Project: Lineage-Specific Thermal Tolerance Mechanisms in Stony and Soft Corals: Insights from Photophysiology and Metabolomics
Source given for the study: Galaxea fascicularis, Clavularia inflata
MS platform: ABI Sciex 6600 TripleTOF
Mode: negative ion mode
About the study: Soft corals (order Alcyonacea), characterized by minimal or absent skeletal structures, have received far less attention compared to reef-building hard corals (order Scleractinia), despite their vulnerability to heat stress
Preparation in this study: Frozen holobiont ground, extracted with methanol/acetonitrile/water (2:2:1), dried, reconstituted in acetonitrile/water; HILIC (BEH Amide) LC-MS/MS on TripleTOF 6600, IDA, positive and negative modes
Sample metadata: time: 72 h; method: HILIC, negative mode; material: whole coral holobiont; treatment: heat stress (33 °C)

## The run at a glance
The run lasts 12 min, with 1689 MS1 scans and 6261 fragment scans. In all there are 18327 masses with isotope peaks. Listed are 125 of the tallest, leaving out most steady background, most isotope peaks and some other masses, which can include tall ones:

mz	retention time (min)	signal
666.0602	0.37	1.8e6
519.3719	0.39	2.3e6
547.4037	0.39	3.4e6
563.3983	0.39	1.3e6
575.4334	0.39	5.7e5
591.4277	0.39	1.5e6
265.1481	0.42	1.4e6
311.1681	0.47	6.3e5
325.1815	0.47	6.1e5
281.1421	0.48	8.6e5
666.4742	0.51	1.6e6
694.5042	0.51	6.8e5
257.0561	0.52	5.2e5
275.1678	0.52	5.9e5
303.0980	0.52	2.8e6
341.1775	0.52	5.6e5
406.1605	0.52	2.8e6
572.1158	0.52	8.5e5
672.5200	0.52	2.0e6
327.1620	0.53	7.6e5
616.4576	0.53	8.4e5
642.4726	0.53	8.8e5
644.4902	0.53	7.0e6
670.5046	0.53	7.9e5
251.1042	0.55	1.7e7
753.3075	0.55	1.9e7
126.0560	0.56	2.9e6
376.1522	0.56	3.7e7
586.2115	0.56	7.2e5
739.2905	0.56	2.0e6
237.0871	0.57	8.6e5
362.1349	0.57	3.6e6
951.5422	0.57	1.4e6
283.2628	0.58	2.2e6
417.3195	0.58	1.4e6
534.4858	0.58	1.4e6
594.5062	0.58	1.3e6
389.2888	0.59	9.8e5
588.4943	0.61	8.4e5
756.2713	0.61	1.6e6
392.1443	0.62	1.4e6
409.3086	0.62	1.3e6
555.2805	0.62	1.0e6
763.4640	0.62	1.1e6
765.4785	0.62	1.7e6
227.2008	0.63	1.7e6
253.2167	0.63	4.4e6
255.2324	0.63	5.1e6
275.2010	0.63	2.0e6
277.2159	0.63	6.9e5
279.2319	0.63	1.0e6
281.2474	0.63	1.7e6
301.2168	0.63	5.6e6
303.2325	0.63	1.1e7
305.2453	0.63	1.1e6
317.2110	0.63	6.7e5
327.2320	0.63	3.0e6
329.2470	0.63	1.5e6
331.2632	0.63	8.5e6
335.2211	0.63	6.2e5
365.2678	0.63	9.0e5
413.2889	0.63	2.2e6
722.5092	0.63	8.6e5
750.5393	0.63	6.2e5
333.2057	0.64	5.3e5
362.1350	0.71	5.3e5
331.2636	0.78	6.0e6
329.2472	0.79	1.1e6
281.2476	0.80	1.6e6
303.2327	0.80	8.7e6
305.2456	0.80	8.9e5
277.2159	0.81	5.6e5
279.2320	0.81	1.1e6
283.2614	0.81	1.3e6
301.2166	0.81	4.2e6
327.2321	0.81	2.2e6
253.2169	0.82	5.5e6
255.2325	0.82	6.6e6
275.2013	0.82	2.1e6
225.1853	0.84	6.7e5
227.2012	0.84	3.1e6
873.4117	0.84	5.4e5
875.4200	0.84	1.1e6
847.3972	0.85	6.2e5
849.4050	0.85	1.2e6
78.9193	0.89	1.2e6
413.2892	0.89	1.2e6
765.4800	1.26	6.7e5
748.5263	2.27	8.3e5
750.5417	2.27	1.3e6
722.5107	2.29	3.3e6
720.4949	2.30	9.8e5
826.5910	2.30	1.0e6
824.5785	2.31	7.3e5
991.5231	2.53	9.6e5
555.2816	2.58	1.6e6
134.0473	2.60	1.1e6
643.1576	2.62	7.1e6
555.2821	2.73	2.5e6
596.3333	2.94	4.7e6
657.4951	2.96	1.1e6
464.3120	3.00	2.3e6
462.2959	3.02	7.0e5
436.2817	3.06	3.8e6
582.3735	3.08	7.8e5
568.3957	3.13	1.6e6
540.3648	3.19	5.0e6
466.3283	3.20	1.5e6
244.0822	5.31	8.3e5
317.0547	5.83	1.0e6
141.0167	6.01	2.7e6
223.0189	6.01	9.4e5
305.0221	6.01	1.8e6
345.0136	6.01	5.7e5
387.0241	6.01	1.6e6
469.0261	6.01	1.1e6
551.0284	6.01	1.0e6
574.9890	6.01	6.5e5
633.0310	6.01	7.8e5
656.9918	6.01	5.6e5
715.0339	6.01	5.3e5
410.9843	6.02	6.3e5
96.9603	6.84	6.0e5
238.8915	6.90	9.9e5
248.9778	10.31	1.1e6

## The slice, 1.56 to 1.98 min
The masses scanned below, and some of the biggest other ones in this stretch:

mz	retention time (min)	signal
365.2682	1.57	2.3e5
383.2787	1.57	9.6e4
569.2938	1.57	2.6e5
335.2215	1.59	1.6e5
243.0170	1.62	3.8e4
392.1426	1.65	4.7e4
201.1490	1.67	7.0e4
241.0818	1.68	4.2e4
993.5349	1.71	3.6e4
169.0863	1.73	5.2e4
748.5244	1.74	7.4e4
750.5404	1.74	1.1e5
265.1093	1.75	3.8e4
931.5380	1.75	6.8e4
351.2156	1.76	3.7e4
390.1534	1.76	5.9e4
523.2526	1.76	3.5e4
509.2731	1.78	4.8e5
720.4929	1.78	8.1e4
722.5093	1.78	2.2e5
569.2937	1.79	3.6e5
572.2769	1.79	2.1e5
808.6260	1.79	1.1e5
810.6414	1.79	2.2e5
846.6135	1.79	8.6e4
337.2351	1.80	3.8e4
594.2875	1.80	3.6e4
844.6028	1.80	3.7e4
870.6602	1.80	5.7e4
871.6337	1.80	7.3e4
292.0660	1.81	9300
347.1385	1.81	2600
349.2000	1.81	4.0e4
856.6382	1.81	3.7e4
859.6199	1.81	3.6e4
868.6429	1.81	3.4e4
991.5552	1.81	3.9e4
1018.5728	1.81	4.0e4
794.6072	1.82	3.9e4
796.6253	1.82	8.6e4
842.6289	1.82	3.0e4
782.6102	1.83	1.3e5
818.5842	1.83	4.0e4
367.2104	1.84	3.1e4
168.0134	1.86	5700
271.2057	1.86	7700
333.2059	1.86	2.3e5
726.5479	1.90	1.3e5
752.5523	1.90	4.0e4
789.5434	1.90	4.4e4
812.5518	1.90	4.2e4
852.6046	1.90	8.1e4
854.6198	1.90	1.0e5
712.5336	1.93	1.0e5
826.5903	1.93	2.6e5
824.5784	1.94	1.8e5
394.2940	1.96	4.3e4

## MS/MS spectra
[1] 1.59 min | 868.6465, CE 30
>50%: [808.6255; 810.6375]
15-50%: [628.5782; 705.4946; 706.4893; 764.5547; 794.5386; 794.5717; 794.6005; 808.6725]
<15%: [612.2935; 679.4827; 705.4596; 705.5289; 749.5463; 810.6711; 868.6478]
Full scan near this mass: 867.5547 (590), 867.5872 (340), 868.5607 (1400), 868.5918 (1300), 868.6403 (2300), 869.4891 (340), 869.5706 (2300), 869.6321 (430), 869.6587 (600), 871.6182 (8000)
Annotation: Tentative composition C49H90NO11-. This ion alone may not settle the call. The spectrum may be mixed.

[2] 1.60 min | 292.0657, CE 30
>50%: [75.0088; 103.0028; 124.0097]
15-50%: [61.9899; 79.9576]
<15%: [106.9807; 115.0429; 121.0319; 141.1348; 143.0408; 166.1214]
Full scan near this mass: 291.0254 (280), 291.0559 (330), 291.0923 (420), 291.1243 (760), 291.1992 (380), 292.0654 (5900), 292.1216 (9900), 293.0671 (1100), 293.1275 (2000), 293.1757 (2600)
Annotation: By mass alone: 103.0028 C3H3O4-, 75.0088 C2H3O3-. The spectrum may be mixed.

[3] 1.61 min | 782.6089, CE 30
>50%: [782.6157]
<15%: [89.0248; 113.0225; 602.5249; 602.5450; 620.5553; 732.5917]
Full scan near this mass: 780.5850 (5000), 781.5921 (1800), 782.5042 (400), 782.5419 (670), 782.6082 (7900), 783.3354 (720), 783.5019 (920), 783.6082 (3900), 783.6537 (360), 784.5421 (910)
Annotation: [M-H]- of HexCer 39:2;O3, C45H85NO9. This scan alone may not settle the call. Estimated probability 0.91.
Peaks:
782.6157: C45H84NO9- (precursor)
620.5553: C43H72O2-•
602.5249: C39H70O4-•
89.0248: C3H5O3-

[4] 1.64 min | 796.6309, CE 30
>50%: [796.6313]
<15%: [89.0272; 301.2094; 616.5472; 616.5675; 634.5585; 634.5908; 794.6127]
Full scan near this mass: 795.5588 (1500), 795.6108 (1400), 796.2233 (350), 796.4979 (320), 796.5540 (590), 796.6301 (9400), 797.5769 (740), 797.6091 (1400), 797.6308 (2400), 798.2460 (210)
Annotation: Likely formula C46H87NO9 ([M-H]-, ion C46H86NO9-). Estimated probability 0.90. Likely class: Sphingolipids. This scan alone may not settle the call.
Peaks:
796.6313: C46H86NO9- (precursor)
634.5908: C44H76NO-
616.5675: C40H74NO3-
616.5472: C43H70NO-

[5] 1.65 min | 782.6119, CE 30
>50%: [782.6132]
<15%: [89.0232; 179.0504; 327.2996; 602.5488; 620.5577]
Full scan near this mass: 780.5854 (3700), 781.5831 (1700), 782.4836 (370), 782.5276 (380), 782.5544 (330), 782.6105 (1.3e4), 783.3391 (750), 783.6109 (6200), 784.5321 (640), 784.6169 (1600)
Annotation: [M-H]- of HexCer 39:2;O3, C45H85NO9. Estimated probability 0.97.
Peaks:
782.6132: C45H84NO9- (precursor)
620.5577: C39H74NO4-
602.5488: C39H72NO3-
179.0504: C13H7O-

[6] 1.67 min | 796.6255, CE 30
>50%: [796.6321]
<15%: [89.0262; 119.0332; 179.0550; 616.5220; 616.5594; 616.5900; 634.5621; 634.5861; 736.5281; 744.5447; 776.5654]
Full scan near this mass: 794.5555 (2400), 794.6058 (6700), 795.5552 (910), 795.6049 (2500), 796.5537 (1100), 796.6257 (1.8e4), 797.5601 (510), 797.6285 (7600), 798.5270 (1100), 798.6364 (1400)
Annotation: Probably HexCer 40:2;O3, C46H87NO9, as [M-H]-. Estimated probability 0.89.
Peaks:
796.6321: C46H86NO9- (precursor)
634.5621: C36H76NO7-
616.5900: C37H78NO5-
616.5594: C44H72O-•
616.5220: C43H68O2-•
179.0550: C6H11O6-

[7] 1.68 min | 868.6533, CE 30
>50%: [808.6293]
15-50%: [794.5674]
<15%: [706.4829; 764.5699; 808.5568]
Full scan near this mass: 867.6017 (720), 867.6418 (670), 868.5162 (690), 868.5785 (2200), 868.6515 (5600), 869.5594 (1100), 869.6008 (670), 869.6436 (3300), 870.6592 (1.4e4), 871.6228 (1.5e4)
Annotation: Tentative composition C49H90NO11-. This ion alone may not settle the call. Estimated probability 0.51.
Peaks:
808.6293: C47H86NO9- (C2H4O2 lost)
764.5699: C44H78NO9-

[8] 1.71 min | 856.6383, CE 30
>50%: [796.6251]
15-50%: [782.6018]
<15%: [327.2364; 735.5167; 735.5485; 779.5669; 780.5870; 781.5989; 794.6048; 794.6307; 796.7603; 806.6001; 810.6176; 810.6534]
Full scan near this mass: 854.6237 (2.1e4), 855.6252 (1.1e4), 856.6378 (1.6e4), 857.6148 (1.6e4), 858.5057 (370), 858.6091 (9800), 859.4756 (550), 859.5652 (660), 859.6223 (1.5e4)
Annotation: Likely formula C47H90NO7P ([M+HCOO]-, ion C48H91NO9P-). Estimated probability 0.85. Likely class: Glycerophospholipids.
Peaks:
796.6251: C46H87NO7P- (C2H4O2 lost)
794.6048: C46H85NO7P- (C2H6O2 lost)
782.6018: C45H85NO7P- (C3H6O2 lost)

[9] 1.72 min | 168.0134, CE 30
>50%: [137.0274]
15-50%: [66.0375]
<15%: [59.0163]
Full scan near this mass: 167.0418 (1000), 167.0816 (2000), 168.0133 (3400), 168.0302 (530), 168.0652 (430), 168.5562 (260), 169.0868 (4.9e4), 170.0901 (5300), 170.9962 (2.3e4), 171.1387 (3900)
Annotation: Tentative composition C4H8NO4S-. What was isolated is the M+2 isotope of that ion.

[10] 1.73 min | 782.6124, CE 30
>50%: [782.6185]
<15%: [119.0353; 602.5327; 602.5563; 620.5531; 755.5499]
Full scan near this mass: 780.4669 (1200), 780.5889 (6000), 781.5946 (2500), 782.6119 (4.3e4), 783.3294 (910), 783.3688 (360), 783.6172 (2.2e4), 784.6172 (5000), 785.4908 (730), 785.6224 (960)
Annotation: Composition C45H84NO9-; not identified further. Estimated probability 0.99.
Peaks:
782.6185: C45H84NO9- (precursor)
620.5531: C43H72O2-•
119.0353: C4H7O4-

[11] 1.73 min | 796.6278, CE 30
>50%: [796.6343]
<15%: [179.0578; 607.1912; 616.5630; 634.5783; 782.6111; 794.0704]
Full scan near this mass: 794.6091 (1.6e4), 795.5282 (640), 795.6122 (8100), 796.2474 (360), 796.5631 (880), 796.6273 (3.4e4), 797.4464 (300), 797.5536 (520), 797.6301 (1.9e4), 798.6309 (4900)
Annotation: Likely formula C46H87NO9 ([M-H]-, ion C46H86NO9-). Estimated probability 0.96.
Peaks:
796.6343: C46H86NO9- (precursor)
782.6111: C45H84NO9- (CH2 lost)
634.5783: C40H76NO4-
179.0578: C9H9NO3-•

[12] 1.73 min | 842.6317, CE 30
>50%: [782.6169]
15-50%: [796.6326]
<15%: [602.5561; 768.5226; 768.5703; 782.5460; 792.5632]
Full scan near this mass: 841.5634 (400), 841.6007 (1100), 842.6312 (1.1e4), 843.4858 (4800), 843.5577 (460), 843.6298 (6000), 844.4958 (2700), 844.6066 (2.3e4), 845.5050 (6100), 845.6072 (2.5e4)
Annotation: Elutes with scan 3, and the two masses fit one molecule, C45H85NO9, as [M-H]- there and [M+CH3COO]- here. So this ion is probably C47H88NO11-.
Peaks:
796.6326: C46H86NO9- (CH2O2 lost)
782.6169: C45H84NO9- (C2H4O2 lost)

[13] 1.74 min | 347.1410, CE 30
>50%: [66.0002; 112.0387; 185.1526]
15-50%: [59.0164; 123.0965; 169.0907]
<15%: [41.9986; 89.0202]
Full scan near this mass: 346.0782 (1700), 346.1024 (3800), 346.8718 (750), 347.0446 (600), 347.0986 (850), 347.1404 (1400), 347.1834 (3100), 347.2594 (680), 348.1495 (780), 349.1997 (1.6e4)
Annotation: Tentative composition C21H19N2O3-. This scan alone may not settle the call. Much of the strong signal is not assigned to this ion. The spectrum may be mixed.

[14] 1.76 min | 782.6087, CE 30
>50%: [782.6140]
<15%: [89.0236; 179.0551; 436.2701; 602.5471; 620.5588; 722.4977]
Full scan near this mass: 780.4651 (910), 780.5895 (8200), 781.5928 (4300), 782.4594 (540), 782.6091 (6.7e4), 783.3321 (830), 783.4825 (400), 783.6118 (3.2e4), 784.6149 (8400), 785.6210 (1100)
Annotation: Appears at about the same time as scan 11, whose fragments include this mass, so it may be a piece formed before the scan. Going by this scan only: Likely formula C45H85NO9 ([M-H]-, ion C45H84NO9-). Estimated probability 0.94.
Peaks:
782.6140: C45H84NO9- (precursor)
620.5588: C39H74NO4-
179.0551: C6H11O6-
89.0236: C3H5O3-

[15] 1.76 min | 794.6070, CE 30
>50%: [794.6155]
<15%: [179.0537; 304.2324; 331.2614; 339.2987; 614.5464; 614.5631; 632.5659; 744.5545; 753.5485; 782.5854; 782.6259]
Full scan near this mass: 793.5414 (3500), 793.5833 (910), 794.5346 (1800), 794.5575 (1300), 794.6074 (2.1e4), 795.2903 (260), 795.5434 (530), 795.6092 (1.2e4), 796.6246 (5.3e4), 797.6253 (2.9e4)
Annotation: Composition C46H84NO9-; not identified further. This scan alone may not settle the call.

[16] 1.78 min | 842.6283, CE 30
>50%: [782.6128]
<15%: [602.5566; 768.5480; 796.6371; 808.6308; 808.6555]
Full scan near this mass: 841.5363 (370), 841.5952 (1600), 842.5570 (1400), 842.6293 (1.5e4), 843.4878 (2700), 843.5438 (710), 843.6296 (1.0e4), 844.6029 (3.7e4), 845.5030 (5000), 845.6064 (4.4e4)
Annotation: Elutes with scan 3, and together they fit one molecule, C45H85NO9, as [M-H]- there and [M+CH3COO]- here. That would make the ion C47H88NO11-.
Peaks:
782.6128: C45H84NO9- (C2H4O2 lost)

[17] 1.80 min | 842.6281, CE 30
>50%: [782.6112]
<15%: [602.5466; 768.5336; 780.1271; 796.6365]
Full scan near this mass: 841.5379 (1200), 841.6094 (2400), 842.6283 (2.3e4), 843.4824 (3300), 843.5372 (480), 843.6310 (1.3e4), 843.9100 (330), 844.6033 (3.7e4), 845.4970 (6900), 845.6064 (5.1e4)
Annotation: Comes out with scan 3, and the two masses fit one molecule, C45H85NO9, as [M-H]- there and [M+CH3COO]- here. The ion is then C47H88NO11-.
Peaks:
782.6112: C45H84NO9- (C2H4O2 lost)

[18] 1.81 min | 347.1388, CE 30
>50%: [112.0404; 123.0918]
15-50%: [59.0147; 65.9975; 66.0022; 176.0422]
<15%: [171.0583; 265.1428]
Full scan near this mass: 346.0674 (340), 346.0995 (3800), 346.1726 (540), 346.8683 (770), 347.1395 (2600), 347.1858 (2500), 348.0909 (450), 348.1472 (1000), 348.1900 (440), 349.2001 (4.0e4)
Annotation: Tentative composition C21H19N2O3-. Estimated probability 0.74. The spectrum may be mixed.
Peaks:
123.0918: C7H11N2-
112.0404: C5H6NO2-
65.9975: C3NO-
59.0147: C2H3O2-
Candidates for C21H20N2O3 [M-H]-, with the chance of each:
CCOC(=O)C(C#N)C(c1ccc(OC)cc1)c1c[nH]c2ccccc12 (27%)
something else (73%)

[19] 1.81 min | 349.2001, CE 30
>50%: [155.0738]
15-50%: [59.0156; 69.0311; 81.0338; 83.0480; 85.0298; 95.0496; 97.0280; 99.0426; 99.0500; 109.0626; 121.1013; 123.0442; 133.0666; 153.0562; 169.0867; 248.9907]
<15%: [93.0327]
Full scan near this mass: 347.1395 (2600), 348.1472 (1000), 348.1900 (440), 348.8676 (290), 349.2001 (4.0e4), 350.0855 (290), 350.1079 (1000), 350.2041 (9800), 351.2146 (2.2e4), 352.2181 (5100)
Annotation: Composition C20H29O5-; not identified further.

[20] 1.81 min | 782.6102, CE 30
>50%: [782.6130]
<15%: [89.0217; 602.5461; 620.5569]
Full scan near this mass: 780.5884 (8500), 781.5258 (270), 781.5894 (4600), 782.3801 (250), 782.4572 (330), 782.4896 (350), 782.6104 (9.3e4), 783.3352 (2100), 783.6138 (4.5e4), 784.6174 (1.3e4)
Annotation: Elutes with scan 11, whose fragments include this mass, so it may be a piece broken off in the ion source. From this scan alone: [M-H]- of HexCer 39:2;O3, C45H85NO9. Estimated probability 0.97.

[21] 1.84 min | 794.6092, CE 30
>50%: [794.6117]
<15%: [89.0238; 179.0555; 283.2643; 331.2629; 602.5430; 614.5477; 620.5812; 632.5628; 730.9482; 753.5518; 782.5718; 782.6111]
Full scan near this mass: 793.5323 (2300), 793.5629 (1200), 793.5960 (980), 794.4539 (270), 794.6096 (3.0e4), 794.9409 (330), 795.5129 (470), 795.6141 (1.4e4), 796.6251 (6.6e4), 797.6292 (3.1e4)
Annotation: Tentatively the lipid HexCer 40:3;O3 (C46H85NO9, [M-H]-). This scan alone may not settle the call. Estimated probability 0.68.
Peaks:
794.6117: C46H84NO9- (precursor)
632.5628: C40H74NO4-
602.5430: C43H70O-•
331.2629: C22H35O2-
283.2643: C18H35O2-
179.0555: C6H11O6-
89.0238: C3H5O3-

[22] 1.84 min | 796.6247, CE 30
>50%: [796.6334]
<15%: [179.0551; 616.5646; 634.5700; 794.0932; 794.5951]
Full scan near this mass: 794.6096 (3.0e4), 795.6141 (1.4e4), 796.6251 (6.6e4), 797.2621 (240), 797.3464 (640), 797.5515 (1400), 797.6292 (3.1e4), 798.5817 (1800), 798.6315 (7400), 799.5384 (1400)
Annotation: Likely formula C46H87NO9 ([M-H]-, ion C46H86NO9-). This scan alone may not settle the call. Estimated probability 0.90.
Peaks:
796.6334: C46H86NO9- (precursor)
634.5700: C44H74O2-•
616.5646: C40H74NO3-
179.0551: C6H11O6-

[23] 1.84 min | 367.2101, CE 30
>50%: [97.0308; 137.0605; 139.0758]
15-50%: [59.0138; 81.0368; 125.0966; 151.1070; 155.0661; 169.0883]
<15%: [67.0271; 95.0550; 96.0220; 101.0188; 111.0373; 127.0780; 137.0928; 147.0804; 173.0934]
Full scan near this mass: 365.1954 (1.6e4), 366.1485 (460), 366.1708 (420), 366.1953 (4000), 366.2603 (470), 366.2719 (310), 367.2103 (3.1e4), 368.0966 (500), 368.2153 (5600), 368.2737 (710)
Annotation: Tentative composition C20H31O6-. This scan alone may not settle the call. Estimated probability 0.79.
Peaks:
147.0804: C10H11O-
139.0758: C8H11O2-
137.0605: C8H9O2-
125.0966: C8H13O-
59.0138: C2H3O2-

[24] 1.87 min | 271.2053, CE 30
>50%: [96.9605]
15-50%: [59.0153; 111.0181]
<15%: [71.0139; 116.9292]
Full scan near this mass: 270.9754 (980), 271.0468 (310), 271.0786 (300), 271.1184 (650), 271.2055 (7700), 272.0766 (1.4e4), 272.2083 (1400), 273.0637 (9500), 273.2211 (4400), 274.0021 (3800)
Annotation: Tentative composition C19H27O-. Possibly formed in the source. Much of the strong signal is not assigned to this ion.

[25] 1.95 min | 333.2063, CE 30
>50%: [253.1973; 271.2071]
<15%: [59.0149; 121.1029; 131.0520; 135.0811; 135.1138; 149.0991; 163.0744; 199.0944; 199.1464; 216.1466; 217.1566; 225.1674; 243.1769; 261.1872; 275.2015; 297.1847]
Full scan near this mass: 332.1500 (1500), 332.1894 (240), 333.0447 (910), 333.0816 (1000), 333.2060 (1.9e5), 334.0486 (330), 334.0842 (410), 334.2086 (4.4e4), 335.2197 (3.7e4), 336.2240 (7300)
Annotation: Likely formula C20H30O4 ([M-H]-, ion C20H29O4-). Estimated probability 0.82.
Peaks:
297.1847: C20H25O2- (2 H2O lost)
275.2015: C18H27O2- (C2H2O2 lost)
271.2071: C19H27O- (CH2O3 lost)
135.0811: C9H11O-
121.1029: C9H13-

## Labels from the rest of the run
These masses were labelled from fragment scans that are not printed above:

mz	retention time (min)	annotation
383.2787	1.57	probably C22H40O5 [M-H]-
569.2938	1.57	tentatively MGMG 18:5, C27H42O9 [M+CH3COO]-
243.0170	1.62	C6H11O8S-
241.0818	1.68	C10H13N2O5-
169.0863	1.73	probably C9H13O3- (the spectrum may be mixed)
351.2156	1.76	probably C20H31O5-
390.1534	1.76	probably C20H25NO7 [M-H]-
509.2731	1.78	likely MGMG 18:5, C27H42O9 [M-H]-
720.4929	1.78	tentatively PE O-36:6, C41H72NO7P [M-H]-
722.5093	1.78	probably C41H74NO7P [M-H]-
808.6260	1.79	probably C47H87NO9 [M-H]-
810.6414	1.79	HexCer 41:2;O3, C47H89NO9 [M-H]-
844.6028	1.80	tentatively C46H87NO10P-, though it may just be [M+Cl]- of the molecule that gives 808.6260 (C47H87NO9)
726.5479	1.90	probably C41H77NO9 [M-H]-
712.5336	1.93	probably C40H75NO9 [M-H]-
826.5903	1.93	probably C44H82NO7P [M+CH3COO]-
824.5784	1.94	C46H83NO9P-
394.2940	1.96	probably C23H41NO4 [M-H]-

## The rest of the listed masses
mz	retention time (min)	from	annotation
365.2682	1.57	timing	probably [M-H-H2O]- of the molecule that gives 383.2787 (C22H40O5)
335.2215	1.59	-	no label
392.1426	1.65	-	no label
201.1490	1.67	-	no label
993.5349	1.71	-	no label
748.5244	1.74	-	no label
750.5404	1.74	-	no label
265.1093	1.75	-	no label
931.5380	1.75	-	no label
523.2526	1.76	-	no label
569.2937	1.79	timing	probably [M+CH3COO]- of the molecule that gives 509.2731 (likely MGMG 18:5)
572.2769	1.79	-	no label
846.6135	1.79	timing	probably [M+Cl]- of the molecule that gives 810.6414 (HexCer 41:2;O3)
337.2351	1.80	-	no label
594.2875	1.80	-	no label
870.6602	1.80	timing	probably [M+CH3COO]- of the molecule that gives 810.6414 (HexCer 41:2;O3)
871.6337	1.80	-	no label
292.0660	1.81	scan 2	no label
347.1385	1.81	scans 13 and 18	tentatively C21H19N2O3- (the spectrum may be mixed)
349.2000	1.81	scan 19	probably C20H29O5-
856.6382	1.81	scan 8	probably C47H90NO7P [M+HCOO]-
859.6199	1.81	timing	probably [M+NO3]- of the molecule that gives 796.6253 (likely HexCer 40:2;O3)
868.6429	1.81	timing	probably [M+CH3COO]- of the molecule that gives 808.6260 (C47H87NO9)
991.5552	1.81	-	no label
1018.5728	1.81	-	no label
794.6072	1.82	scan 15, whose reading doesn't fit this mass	no label
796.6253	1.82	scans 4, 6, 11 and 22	likely HexCer 40:2;O3, C46H87NO9 [M-H]-
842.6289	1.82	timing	probably [M+CH3COO]- of the molecule that gives 782.6102 (likely HexCer 39:2;O3)
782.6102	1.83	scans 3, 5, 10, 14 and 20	likely HexCer 39:2;O3, C45H85NO9 [M-H]-
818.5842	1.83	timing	probably [M+Cl]- of the molecule that gives 782.6102 (likely HexCer 39:2;O3)
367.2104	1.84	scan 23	tentatively C20H31O6-
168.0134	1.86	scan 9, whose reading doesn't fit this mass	no label
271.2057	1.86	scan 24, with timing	C19H27O-, probably an in-source fragment of the molecule that gives 333.2059 (C20H30O4)
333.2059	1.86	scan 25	probably C20H30O4 [M-H]-
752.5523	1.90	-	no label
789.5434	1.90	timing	probably [M+NO3]- of the molecule that gives 726.5479 (C41H77NO9)
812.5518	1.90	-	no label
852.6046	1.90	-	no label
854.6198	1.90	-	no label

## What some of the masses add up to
- At 1.57 min, 2 masses probably come from one molecule, C22H40O5: 383.2787 [M-H]- and 365.2682 [M-H-H2O]-.
- At 1.78 min, 2 masses probably come from one molecule, likely MGMG 18:5 (C27H42O9): 509.2731 [M-H]- and 569.2937 [M+CH3COO]-.
- At 1.79 min, 3 masses probably come from one molecule, HexCer 41:2;O3 (C47H89NO9): 810.6414 [M-H]-, 870.6602 [M+CH3COO]- and 846.6135 [M+Cl]-.
- At 1.79 min, 2 masses probably come from one molecule, C47H87NO9: 808.6260 [M-H]- and 868.6429 [M+CH3COO]-.
- At 1.82 min, 2 masses probably come from one molecule, likely HexCer 40:2;O3 (C46H87NO9): 796.6253 [M-H]- and 859.6199 [M+NO3]-.
- At 1.83 min, 3 masses probably come from one molecule, likely HexCer 39:2;O3 (C45H85NO9): 782.6102 [M-H]-, 842.6289 [M+CH3COO]- and 818.5842 [M+Cl]-.
- At 1.86 min, 2 masses probably come from one molecule, C20H30O4: 333.2059 [M-H]- and 271.2057 fragment.
- At 1.90 min, 2 masses probably come from one molecule, C41H77NO9: 726.5479 [M-H]- and 789.5434 [M+NO3]-.